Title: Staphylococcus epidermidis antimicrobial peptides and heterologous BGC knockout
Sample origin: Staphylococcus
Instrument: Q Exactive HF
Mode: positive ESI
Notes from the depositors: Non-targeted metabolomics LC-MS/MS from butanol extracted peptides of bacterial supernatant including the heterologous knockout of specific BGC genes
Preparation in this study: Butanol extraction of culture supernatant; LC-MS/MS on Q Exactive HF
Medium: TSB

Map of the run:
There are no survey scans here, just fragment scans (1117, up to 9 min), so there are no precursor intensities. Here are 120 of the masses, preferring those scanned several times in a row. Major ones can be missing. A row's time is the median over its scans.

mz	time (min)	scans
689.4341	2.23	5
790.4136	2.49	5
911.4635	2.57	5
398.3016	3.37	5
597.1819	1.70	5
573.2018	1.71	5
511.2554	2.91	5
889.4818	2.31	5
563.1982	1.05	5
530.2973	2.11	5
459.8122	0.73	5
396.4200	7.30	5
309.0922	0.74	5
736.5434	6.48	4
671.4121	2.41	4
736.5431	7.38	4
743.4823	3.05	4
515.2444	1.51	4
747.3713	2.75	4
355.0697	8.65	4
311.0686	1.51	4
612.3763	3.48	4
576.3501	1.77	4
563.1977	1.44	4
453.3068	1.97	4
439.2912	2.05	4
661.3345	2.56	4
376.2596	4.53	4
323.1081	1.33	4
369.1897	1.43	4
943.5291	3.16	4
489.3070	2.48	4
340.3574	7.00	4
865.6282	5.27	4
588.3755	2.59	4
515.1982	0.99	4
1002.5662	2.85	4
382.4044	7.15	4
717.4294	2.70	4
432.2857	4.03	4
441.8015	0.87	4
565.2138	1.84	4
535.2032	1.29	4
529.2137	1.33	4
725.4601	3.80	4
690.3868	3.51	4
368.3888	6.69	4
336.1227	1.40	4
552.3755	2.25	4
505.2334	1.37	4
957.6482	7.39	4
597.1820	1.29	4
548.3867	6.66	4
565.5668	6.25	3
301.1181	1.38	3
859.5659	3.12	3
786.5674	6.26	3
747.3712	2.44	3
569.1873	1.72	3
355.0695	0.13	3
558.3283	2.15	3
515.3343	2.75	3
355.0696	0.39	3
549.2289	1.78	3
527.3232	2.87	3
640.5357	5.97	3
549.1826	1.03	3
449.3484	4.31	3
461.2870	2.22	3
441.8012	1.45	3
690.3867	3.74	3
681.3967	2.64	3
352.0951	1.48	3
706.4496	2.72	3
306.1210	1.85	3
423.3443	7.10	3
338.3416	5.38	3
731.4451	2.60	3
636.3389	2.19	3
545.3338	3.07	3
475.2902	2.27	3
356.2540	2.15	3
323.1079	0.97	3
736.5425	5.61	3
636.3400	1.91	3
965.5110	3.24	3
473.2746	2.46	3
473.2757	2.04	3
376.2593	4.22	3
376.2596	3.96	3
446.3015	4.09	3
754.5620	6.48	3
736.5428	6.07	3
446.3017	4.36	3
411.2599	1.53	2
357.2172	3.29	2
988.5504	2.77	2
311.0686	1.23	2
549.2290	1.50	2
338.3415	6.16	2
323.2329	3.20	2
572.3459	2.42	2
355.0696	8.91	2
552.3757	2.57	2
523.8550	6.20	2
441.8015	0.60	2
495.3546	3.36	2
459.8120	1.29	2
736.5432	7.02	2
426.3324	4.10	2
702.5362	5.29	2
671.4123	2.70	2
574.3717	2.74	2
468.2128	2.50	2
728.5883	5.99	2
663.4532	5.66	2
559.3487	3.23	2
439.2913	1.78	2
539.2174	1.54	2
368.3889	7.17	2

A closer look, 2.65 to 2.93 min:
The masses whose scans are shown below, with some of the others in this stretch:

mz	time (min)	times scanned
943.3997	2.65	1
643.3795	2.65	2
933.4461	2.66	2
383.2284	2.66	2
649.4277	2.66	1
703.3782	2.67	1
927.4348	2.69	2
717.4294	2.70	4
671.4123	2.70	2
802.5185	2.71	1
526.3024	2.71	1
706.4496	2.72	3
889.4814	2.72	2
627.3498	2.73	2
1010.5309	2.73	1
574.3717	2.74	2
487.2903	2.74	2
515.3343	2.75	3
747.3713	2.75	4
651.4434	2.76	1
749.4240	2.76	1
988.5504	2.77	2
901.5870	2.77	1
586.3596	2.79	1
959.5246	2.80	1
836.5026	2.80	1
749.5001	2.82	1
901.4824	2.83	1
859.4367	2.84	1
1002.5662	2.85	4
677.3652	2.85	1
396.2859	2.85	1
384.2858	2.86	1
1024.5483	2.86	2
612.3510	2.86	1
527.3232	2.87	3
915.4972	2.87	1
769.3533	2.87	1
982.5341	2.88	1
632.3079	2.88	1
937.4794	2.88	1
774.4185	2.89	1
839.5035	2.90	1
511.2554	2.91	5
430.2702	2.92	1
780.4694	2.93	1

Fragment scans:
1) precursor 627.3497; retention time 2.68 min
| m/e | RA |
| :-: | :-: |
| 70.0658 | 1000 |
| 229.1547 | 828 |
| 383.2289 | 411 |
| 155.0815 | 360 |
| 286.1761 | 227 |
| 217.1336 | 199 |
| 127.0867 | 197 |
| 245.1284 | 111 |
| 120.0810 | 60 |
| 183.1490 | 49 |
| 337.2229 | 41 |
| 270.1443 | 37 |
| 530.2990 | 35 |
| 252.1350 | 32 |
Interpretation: [M+H]+ of C32H46N6O7; probably Isoleucine, L-prolyl-phenylalanyl-prolylglycyl-prolyl-, CCC(C)C(NC(=O)C1CCCN1C(=O)CNC(=O)C1CCCN1C(=O)C(Cc1ccccc1)NC(=O)C1CCCN1)C(=O)O or a near isomer.
Annotated peaks: m/z 70.0658 C4H8N+; m/z 120.0810 C8H10N+; m/z 127.0867 C6H11N2O+; m/z 155.0815 C7H11N2O2+; m/z 183.1490 C10H19N2O+; m/z 217.1336 C13H17N2O+; m/z 229.1547 C11H21N2O3+; m/z 245.1284 C14H17N2O2+; m/z 286.1761 C13H24N3O4+; m/z 337.2229 C16H33O7+; m/z 383.2289 C18H31N4O5+

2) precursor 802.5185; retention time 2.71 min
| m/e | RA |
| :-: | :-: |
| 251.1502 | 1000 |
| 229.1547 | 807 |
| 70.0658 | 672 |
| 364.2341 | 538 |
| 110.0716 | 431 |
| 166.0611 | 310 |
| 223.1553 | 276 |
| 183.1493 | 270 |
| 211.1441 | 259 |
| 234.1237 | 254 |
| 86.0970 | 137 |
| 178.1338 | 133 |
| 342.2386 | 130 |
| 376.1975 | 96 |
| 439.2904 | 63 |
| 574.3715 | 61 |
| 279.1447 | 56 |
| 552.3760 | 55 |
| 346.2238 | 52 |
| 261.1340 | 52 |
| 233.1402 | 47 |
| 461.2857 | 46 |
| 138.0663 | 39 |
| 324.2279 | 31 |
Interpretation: Tentatively CC(C)CC(N)C(=O)NC(Cc1cnc[nH]1)C(=O)NC(CC(C)C)C(=O)N1CCCC1C(=O)NC(CC(C)C)C(=O)N1CCCC1C(=O)NC(CC(C)C)C(=O)O or a related isomer (C40H67N9O8, [M+H]+). Likely class: Polypeptides.
Annotated peaks: m/z 70.0658 C4H8N+; m/z 86.0970 C5H12N+; m/z 110.0716 C5H8N3+; m/z 166.0611 C7H8N3O2+; m/z 178.1338 C10H16N3+; m/z 183.1493 C10H19N2O+; m/z 211.1441 C11H19N2O2+; m/z 229.1547 C11H21N2O3+; m/z 233.1402 C12H17N4O+; m/z 234.1237 C12H16N3O2+; m/z 261.1340 C12H21O6+; m/z 279.1447 C12H23O7+; m/z 364.2341 C17H34NO7+; m/z 376.1975 C17H30NO8+; m/z 552.3760 C28H50N5O6+; m/z 574.3715 C29H48N7O5+

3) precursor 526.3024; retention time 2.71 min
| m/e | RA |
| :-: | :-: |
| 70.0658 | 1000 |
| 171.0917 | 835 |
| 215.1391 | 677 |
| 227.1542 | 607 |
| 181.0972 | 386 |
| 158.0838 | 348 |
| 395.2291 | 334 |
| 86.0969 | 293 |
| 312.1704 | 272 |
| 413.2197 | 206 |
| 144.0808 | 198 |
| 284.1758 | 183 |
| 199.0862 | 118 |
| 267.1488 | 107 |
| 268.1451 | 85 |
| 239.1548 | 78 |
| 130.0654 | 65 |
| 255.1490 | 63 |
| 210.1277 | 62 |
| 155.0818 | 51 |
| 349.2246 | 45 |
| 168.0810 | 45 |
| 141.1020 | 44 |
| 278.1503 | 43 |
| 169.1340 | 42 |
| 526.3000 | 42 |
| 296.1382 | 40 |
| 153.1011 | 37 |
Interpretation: Ion formula probably C28H40N5O5+.
Possible structures for C28H39N5O5 [M+H]+ (probability): CC(C)CC1NC(C(=O)NCC(=O)N2CCCC2C(=O)NC(C(=O)O)C(C)C)Cc2c[nH]c3cccc1c23 (in silico), p=11%; not listed, p=89%
Annotated peaks: m/z 70.0658 C4H8N+; m/z 86.0969 C5H12N+; m/z 130.0654 C9H8N+; m/z 141.1020 C7H13N2O+; m/z 144.0808 C10H10N+; m/z 155.0818 C7H11N2O2+; m/z 158.0838 C10H10N2+•; m/z 168.0810 C12H10N+; m/z 169.1340 C9H17N2O+; m/z 171.0917 C11H11N2+; m/z 181.0972 C9H13N2O2+; m/z 199.0862 C12H11N2O+; m/z 210.1277 C15H16N+; m/z 215.1391 C10H19N2O3+; m/z 227.1542 C15H19N2+; m/z 239.1548 C16H19N2+; m/z 255.1490 C16H19N2O+; m/z 267.1488 C15H17N5+•; m/z 268.1451 C16H18N3O+; m/z 278.1503 C14H20N3O3+; m/z 284.1758 C17H22N3O+; m/z 349.2246 C18H29N4O3+; m/z 395.2291 C19H31N4O5+; m/z 413.2197 C22H29N4O4+; m/z 526.3000 C28H40N5O5+ (precursor)

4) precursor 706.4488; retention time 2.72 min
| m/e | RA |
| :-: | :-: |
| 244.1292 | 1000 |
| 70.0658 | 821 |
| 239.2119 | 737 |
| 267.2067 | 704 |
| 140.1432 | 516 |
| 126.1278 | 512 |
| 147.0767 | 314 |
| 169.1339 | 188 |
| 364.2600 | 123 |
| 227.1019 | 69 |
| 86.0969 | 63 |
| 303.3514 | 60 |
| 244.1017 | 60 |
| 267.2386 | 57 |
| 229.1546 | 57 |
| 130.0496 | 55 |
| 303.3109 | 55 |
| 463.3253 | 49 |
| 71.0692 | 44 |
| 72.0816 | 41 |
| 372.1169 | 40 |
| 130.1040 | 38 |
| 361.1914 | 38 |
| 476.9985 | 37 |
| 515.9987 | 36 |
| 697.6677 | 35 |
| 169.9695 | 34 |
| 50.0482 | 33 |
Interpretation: Small ions: 169.1339 C9H17N2O+, 147.0767 C5H11N2O3+, 126.1278 C8H16N+, 86.0969 C5H12N+, 70.0658 C4H8N+. Often a marker: 70.0658 (proline immonium); isomers are possible.

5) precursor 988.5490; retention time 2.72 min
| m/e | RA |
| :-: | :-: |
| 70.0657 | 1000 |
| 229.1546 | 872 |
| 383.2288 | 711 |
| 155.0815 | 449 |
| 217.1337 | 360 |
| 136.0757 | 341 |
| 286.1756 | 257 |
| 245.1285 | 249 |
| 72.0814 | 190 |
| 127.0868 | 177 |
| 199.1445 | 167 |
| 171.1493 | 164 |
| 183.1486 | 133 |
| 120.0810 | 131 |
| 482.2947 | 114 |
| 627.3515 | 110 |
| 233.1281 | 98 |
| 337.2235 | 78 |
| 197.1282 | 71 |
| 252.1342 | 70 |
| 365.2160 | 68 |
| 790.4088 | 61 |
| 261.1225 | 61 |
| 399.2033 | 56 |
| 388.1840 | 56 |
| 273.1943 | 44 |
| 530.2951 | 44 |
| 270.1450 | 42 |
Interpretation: C51H74N9O11+; most likely C51H73N9O11 as [M+H]+. No structure assigned. Likely class: Carboxylic acids and derivatives.
Annotated peaks: m/z 70.0657 C4H8N+; m/z 72.0814 C4H10N+; m/z 120.0810 C8H10N+; m/z 127.0868 C6H11N2O+; m/z 136.0757 C8H10NO+; m/z 155.0815 C7H11N2O2+; m/z 171.1493 C9H19N2O+; m/z 197.1282 C10H17N2O2+; m/z 199.1445 C10H19N2O2+; m/z 217.1337 C13H17N2O+; m/z 229.1546 C11H21N2O3+; m/z 245.1285 C14H17N2O2+; m/z 252.1342 C12H18N3O3+; m/z 270.1450 C12H20N3O4+; m/z 286.1756 C11H22N6O3+•; m/z 365.2160 C13H29N6O6+; m/z 482.2947 C18H40N7O8+

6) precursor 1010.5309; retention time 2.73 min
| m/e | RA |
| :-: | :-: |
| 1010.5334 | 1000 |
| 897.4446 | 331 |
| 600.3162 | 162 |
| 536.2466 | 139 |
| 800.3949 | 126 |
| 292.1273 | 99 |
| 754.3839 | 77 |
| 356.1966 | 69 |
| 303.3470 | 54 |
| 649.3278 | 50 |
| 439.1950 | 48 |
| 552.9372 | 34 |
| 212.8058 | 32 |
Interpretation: Appears at about the same time as scan 5, and the two masses fit one molecule, C51H73N9O11, as [M+H]+ there and [M+Na]+ here. The ion is then C51H73N9NaO11+.

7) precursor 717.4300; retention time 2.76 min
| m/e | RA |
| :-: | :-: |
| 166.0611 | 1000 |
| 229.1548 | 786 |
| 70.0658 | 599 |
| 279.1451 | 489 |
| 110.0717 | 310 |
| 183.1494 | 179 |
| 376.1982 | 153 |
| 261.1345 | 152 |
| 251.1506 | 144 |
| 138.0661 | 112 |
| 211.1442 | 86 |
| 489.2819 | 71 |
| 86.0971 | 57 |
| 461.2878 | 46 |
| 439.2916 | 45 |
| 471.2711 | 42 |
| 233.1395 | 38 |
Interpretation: C35H57N8O8+; most likely C35H56N8O8 as [M+H]+. No structure assigned.
Annotated peaks: m/z 70.0658 C4H8N+; m/z 86.0971 C5H12N+; m/z 110.0717 C5H8N3+; m/z 138.0661 C6H8N3O+; m/z 166.0611 C7H8N3O2+; m/z 183.1494 C10H19N2O+; m/z 211.1442 C11H19N2O2+; m/z 229.1548 C11H21N2O3+; m/z 251.1506 C12H19N4O2+; m/z 471.2711 C23H39N2O8+; m/z 489.2819 C24H37N6O5+

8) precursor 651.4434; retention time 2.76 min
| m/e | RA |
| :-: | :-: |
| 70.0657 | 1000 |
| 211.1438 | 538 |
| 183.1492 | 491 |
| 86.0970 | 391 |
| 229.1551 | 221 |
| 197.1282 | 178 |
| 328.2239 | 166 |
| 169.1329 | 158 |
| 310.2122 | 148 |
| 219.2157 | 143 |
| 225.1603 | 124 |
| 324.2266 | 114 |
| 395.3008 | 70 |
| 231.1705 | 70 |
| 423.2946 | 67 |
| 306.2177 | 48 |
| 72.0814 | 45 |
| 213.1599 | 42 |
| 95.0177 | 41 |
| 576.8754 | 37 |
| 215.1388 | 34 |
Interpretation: C33H59N6O7+; most likely C33H58N6O7 as [M+H]+. No structure assigned.
Annotated peaks: m/z 70.0657 C4H8N+; m/z 72.0814 C4H10N+; m/z 86.0970 C5H12N+; m/z 183.1492 C10H19N2O+; m/z 197.1282 C10H17N2O2+; m/z 211.1438 C11H19N2O2+; m/z 213.1599 C11H21N2O2+; m/z 225.1603 C12H21N2O2+; m/z 229.1551 C11H21N2O3+; m/z 231.1705 C11H23N2O3+; m/z 306.2177 C17H28N3O2+; m/z 310.2122 C14H26N6O2+•; m/z 328.2239 C16H30N3O4+; m/z 395.3008 C20H43O7+; m/z 423.2946 C17H39N6O6+

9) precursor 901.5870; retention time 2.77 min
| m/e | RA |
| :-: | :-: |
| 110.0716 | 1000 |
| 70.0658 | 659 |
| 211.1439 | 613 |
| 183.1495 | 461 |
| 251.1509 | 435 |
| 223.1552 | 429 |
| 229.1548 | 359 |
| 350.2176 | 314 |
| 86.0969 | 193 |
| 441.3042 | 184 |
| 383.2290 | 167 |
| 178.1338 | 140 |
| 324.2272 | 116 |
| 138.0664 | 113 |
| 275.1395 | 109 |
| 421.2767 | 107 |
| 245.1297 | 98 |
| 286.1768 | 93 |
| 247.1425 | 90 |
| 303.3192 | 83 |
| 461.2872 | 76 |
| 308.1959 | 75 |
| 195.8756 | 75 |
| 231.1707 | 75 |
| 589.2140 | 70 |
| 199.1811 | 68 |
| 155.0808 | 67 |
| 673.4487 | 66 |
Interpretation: Small ions: 138.0664 C6H8N3O+, 110.0716 C5H8N3+, 86.0969 C5H12N+, 70.0658 C4H8N+. Often a marker: 110.0716 (histidine immonium), 86.0969 (leucine or isoleucine immonium), 70.0658 (proline immonium); isomers are possible.

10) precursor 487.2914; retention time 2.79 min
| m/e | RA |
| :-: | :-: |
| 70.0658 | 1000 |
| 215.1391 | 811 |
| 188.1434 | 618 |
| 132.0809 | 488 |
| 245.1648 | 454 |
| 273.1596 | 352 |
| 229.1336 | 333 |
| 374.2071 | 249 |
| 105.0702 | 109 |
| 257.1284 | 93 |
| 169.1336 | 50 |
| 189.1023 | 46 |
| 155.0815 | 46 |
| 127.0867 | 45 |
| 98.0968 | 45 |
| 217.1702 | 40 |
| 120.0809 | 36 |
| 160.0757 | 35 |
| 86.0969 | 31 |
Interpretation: C26H39N4O5+; most likely C26H38N4O5 as [M+H]+. No structure assigned. A better scan would help confirm this.
Annotated peaks: m/z 70.0658 C4H8N+; m/z 98.0968 C6H12N+; m/z 105.0702 C8H9+; m/z 127.0867 C6H11N2O+; m/z 132.0809 C9H10N+; m/z 155.0815 C7H11N2O2+; m/z 169.1336 C9H17N2O+; m/z 188.1434 C13H18N+; m/z 189.1023 C11H13N2O+; m/z 215.1391 C10H19N2O3+; m/z 217.1702 C14H21N2+; m/z 229.1336 C14H17N2O+; m/z 245.1648 C15H21N2O+; m/z 257.1284 C15H17N2O2+; m/z 273.1596 C16H21N2O2+

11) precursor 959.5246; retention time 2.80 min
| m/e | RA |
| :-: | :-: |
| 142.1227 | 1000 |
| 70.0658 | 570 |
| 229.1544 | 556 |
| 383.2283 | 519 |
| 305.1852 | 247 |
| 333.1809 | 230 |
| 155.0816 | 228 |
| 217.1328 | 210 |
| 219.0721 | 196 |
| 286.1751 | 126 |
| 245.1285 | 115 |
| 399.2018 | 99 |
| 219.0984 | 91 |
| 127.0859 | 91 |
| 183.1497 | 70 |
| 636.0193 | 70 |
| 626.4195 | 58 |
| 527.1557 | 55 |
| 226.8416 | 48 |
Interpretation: Small ions: 155.0816 C7H11N2O2+, 142.1227 C8H16NO+.

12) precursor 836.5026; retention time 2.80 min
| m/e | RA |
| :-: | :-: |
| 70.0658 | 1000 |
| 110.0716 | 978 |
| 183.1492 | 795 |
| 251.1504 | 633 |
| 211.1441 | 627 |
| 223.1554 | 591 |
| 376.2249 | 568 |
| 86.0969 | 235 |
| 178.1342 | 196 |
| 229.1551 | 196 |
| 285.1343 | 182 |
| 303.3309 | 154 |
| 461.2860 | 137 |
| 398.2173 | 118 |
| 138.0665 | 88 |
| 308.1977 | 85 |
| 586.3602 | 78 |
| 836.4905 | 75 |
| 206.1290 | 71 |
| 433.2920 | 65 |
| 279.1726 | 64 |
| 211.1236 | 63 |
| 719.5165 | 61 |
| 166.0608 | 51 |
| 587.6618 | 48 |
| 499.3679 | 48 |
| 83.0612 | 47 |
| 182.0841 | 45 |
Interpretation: Small ions: 138.0665 C6H8N3O+, 110.0716 C5H8N3+, 86.0969 C5H12N+, 70.0658 C4H8N+. Often a marker: 110.0716 (histidine immonium), 86.0969 (leucine or isoleucine immonium), 70.0658 (proline immonium); isomers are possible.

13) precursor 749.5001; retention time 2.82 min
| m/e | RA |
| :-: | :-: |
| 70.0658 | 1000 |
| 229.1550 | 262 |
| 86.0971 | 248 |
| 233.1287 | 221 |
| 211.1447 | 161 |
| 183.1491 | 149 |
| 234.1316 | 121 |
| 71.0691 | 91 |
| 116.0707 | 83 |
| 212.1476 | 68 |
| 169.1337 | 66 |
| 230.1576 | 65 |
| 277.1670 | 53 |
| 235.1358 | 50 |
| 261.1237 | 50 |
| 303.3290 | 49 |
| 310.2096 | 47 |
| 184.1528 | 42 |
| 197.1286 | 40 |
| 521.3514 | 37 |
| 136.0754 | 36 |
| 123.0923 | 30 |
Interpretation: Small ions: 169.1337 C9H17N2O+, 116.0707 C5H10NO2+, 86.0971 C5H12N+, 70.0658 C4H8N+. Often a marker: 86.0971 (leucine or isoleucine immonium), 70.0658 (proline immonium); isomers are possible.

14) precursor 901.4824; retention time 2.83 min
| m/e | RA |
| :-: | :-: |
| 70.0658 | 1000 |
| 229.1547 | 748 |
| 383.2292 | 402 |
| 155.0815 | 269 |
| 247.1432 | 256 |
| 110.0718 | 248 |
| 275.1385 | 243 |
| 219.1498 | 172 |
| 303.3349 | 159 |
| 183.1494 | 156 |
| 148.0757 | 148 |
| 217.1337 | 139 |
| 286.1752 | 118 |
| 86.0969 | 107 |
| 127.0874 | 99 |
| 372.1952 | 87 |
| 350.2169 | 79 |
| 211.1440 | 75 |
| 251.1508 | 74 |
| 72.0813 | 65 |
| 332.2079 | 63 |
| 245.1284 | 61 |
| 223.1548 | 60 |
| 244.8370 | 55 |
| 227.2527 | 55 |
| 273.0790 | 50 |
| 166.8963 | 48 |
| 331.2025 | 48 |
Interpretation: Ion formula C47H65N8O10+; adduct and structure open. Likely class: Carboxylic acids and derivatives.
Annotated peaks: m/z 70.0658 C4H8N+; m/z 72.0813 C4H10N+; m/z 86.0969 C5H12N+; m/z 110.0718 C5H8N3+; m/z 127.0874 C6H11N2O+; m/z 148.0757 C9H10NO+; m/z 155.0815 C7H11N2O2+; m/z 183.1494 C10H19N2O+; m/z 211.1440 C11H19N2O2+; m/z 217.1337 C13H17N2O+; m/z 219.1498 C13H19N2O+; m/z 223.1548 C10H23O5+; m/z 229.1547 C11H21N2O3+; m/z 245.1284 C14H17N2O2+; m/z 247.1432 C12H17N5O+•; m/z 251.1508 C12H19N4O2+; m/z 275.1385 C13H17N5O2+•; m/z 286.1752 C11H22N6O3+•; m/z 331.2025 C19H27N2O3+; m/z 332.2079 C16H30NO6+

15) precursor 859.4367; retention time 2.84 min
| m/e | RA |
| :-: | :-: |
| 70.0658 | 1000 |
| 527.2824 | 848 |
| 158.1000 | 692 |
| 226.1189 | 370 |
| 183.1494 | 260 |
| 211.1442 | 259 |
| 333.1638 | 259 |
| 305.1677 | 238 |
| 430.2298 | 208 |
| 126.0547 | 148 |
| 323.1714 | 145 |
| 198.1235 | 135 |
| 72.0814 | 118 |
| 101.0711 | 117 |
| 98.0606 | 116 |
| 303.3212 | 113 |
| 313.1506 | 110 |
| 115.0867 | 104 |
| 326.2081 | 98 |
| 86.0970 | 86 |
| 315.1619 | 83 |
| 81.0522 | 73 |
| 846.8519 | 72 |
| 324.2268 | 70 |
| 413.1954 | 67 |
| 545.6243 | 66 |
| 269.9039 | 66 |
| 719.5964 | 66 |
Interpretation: Small ions: 115.0867 C5H11N2O+, 101.0711 C4H9N2O+, 98.0606 C5H8NO+, 86.0970 C5H12N+, 72.0814 C4H10N+, 70.0658 C4H8N+. Often a marker: 70.0658 (proline immonium); isomers are possible.

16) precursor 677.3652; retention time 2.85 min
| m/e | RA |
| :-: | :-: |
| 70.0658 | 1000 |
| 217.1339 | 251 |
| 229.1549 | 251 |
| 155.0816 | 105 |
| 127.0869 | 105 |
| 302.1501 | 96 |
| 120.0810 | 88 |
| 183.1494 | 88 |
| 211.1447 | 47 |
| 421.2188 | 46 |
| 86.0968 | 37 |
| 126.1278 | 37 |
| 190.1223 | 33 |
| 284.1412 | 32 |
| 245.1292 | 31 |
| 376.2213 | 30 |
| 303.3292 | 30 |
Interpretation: C36H49N6O7+; most likely C36H48N6O7 as [M+H]+. No structure assigned.
Annotated peaks: m/z 70.0658 C4H8N+; m/z 120.0810 C8H10N+; m/z 127.0869 C6H11N2O+; m/z 155.0816 C7H11N2O2+; m/z 183.1494 C10H19N2O+; m/z 211.1447 C11H19N2O2+; m/z 217.1339 C13H17N2O+; m/z 229.1549 C11H21N2O3+; m/z 302.1501 C16H20N3O3+

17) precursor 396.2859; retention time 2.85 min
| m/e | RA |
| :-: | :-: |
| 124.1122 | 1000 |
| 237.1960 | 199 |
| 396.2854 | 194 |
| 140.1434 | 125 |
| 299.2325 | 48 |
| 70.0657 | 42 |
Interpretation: C21H38N3O4+; most likely C21H37N3O4 as [M+H]+. No structure assigned.
Annotated peaks: m/z 70.0657 C4H8N+; m/z 124.1122 C8H14N+; m/z 140.1434 C9H18N+; m/z 237.1960 C14H25N2O+; m/z 396.2854 C21H38N3O4+ (precursor)

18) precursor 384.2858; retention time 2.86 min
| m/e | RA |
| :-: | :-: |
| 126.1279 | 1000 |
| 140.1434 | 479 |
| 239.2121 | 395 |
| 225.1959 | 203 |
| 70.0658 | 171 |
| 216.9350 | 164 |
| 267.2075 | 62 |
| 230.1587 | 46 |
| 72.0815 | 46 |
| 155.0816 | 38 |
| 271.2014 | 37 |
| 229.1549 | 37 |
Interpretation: C20H38N3O4+; most likely C20H37N3O4 as [M+H]+. No structure assigned. Likely class: Carboxylic acids and derivatives.
Annotated peaks: m/z 70.0658 C4H8N+; m/z 72.0815 C4H10N+; m/z 126.1279 C8H16N+; m/z 140.1434 C9H18N+; m/z 225.1959 C13H25N2O+; m/z 239.2121 C14H27N2O+; m/z 267.2075 C15H27N2O2+

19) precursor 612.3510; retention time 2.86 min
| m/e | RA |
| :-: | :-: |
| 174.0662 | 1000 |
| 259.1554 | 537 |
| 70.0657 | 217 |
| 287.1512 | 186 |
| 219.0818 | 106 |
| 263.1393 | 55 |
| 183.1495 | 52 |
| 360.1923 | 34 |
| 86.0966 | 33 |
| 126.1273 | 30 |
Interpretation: Small ions: 174.0662 C9H8N3O+, 70.0657 C4H8N+. Often a marker: 70.0657 (proline immonium); isomers are possible.

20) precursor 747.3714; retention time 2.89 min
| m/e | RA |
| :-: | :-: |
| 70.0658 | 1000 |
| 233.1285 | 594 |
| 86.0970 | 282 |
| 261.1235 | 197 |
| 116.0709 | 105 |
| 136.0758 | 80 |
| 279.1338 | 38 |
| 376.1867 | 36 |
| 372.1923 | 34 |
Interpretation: Ion formula C39H51N6O9+; adduct and structure open. Likely class: Polypeptides.
Annotated peaks: m/z 70.0658 C4H8N+; m/z 86.0970 C5H12N+; m/z 116.0709 C5H10NO2+; m/z 136.0758 C8H10NO+; m/z 233.1285 C13H17N2O2+; m/z 261.1235 C14H17N2O3+

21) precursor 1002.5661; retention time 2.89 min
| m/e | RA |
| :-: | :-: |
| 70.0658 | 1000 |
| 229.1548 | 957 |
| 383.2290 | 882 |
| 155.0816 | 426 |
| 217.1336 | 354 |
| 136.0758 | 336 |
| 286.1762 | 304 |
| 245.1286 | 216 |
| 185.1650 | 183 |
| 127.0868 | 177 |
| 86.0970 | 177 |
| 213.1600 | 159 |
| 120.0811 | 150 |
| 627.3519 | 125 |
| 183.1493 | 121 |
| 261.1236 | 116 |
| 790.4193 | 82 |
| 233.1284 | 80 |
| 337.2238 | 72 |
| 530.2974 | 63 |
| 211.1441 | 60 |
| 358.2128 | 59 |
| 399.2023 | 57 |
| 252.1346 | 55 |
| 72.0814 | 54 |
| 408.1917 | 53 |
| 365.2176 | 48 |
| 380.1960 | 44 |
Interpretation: C52H76N9O11+; most likely C52H75N9O11 as [M+H]+. No structure assigned.
Annotated peaks: m/z 70.0658 C4H8N+; m/z 72.0814 C4H10N+; m/z 86.0970 C5H12N+; m/z 120.0811 C8H10N+; m/z 127.0868 C6H11N2O+; m/z 136.0758 C8H10NO+; m/z 155.0816 C7H11N2O2+; m/z 183.1493 C10H19N2O+; m/z 185.1650 C10H21N2O+; m/z 211.1441 C11H19N2O2+; m/z 213.1600 C11H21N2O2+; m/z 217.1336 C13H17N2O+; m/z 229.1548 C11H21N2O3+; m/z 233.1284 C13H17N2O2+; m/z 245.1286 C14H17N2O2+; m/z 252.1346 C12H18N3O3+; m/z 261.1236 C14H17N2O3+; m/z 286.1762 C13H24N3O4+; m/z 358.2128 C20H28N3O3+; m/z 365.2176 C17H33O8+; m/z 380.1960 C18H22N9O+; m/z 399.2023 C20H31O8+; m/z 790.4193 C45H60NO11+

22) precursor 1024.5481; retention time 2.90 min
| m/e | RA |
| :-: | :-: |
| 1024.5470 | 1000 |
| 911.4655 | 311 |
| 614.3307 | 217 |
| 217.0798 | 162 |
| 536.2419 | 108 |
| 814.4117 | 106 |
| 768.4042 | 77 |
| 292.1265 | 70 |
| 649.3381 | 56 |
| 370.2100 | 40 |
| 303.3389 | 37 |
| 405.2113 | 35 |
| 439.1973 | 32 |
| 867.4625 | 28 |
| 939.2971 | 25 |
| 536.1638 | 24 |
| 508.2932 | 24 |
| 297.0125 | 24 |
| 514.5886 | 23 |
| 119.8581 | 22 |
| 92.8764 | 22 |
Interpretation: Comes out with scan 21, and the two masses fit one molecule, C52H75N9O11, as [M+H]+ there and [M+Na]+ here. The ion is then C52H75N9NaO11+.
Annotated peaks: m/z 911.4655 C46H64N8NaO10+; m/z 1024.5470 C52H75N9NaO11+ (precursor)

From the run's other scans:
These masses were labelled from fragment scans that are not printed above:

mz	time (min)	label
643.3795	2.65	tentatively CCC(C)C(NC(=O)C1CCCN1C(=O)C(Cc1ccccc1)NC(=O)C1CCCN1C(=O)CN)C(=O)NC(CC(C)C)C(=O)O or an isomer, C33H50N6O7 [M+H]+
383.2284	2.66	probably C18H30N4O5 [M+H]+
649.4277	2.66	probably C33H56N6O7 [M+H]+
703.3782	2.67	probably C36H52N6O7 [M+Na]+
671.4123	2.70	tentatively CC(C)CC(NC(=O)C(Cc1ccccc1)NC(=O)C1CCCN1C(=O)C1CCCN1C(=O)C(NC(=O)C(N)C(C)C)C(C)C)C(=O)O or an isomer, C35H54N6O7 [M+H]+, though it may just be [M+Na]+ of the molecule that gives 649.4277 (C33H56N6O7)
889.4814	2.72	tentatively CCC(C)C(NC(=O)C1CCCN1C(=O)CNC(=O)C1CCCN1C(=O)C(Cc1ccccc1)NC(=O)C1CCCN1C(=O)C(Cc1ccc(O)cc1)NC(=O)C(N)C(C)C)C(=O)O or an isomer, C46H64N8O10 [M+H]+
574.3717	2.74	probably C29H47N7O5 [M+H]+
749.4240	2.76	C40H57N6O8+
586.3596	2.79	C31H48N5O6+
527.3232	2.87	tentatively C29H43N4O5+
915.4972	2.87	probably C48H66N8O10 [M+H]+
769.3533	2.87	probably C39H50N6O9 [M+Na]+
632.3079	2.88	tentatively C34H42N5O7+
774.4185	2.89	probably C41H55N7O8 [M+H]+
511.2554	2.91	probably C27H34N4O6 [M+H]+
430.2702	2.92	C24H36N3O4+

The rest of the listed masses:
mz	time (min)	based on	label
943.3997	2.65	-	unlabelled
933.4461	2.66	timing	probably [M+2Na-H]+ of the molecule that gives 889.4814 (C46H64N8O10)
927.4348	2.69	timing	probably [M+K]+ of the molecule that gives 889.4814 (C46H64N8O10)
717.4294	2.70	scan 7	probably C35H56N8O8 [M+H]+
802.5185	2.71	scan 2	tentatively CC(C)CC(N)C(=O)NC(Cc1cnc[nH]1)C(=O)NC(CC(C)C)C(=O)N1CCCC1C(=O)NC(CC(C)C)C(=O)N1CCCC1C(=O)NC(CC(C)C)C(=O)O or an isomer, C40H67N9O8 [M+H]+
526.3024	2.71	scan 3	tentatively C28H40N5O5+
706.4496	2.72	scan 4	unlabelled
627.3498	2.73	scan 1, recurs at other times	likely Isoleucine, L-prolyl-phenylalanyl-prolylglycyl-prolyl- or an isomer, C32H46N6O7 [M+H]+ (perhaps background, or a peak's tail)
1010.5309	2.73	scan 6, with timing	probably [M+Na]+ of the molecule that gives 988.5504 (C51H73N9O11)
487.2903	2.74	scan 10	probably C26H38N4O5 [M+H]+
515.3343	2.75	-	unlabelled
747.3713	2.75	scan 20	C39H51N6O9+
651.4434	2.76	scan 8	probably C33H58N6O7 [M+H]+
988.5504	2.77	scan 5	probably C51H73N9O11 [M+H]+
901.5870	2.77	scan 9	unlabelled
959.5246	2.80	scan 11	unlabelled
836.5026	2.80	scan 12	unlabelled
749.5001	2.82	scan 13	unlabelled
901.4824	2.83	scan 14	C47H65N8O10+
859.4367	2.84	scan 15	unlabelled
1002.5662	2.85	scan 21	probably C52H75N9O11 [M+H]+
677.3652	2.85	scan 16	probably C36H48N6O7 [M+H]+
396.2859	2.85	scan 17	probably C21H37N3O4 [M+H]+
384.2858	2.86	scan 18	probably C20H37N3O4 [M+H]+
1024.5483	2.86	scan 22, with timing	probably [M+Na]+ of the molecule that gives 1002.5662 (C52H75N9O11)
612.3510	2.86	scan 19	unlabelled
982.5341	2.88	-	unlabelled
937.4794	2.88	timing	probably [M+Na]+ of the molecule that gives 915.4972 (C48H66N8O10)
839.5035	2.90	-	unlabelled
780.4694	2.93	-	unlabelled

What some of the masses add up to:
- At 2.72 min, 3 masses probably come from one molecule, tentatively CCC(C)C(NC(=O)C1CCCN1C(=O)CNC(=O)C1CCCN1C(=O)C(Cc1ccccc1)NC(=O)C1CCCN1C(=O)C(Cc1ccc(O)cc1)NC(=O)C(N)C(C)C)C(=O)O or an isomer (C46H64N8O10): 889.4814 [M+H]+, 927.4348 [M+K]+ and 933.4461 [M+2Na-H]+.
- At 2.77 min, 2 masses probably come from one molecule, C51H73N9O11: 988.5504 [M+H]+ and 1010.5309 [M+Na]+.
- At 2.85 min, 2 masses probably come from one molecule, C52H75N9O11: 1002.5662 [M+H]+ and 1024.5483 [M+Na]+.
- At 2.87 min, 2 masses probably come from one molecule, C48H66N8O10: 915.4972 [M+H]+ and 937.4794 [M+Na]+.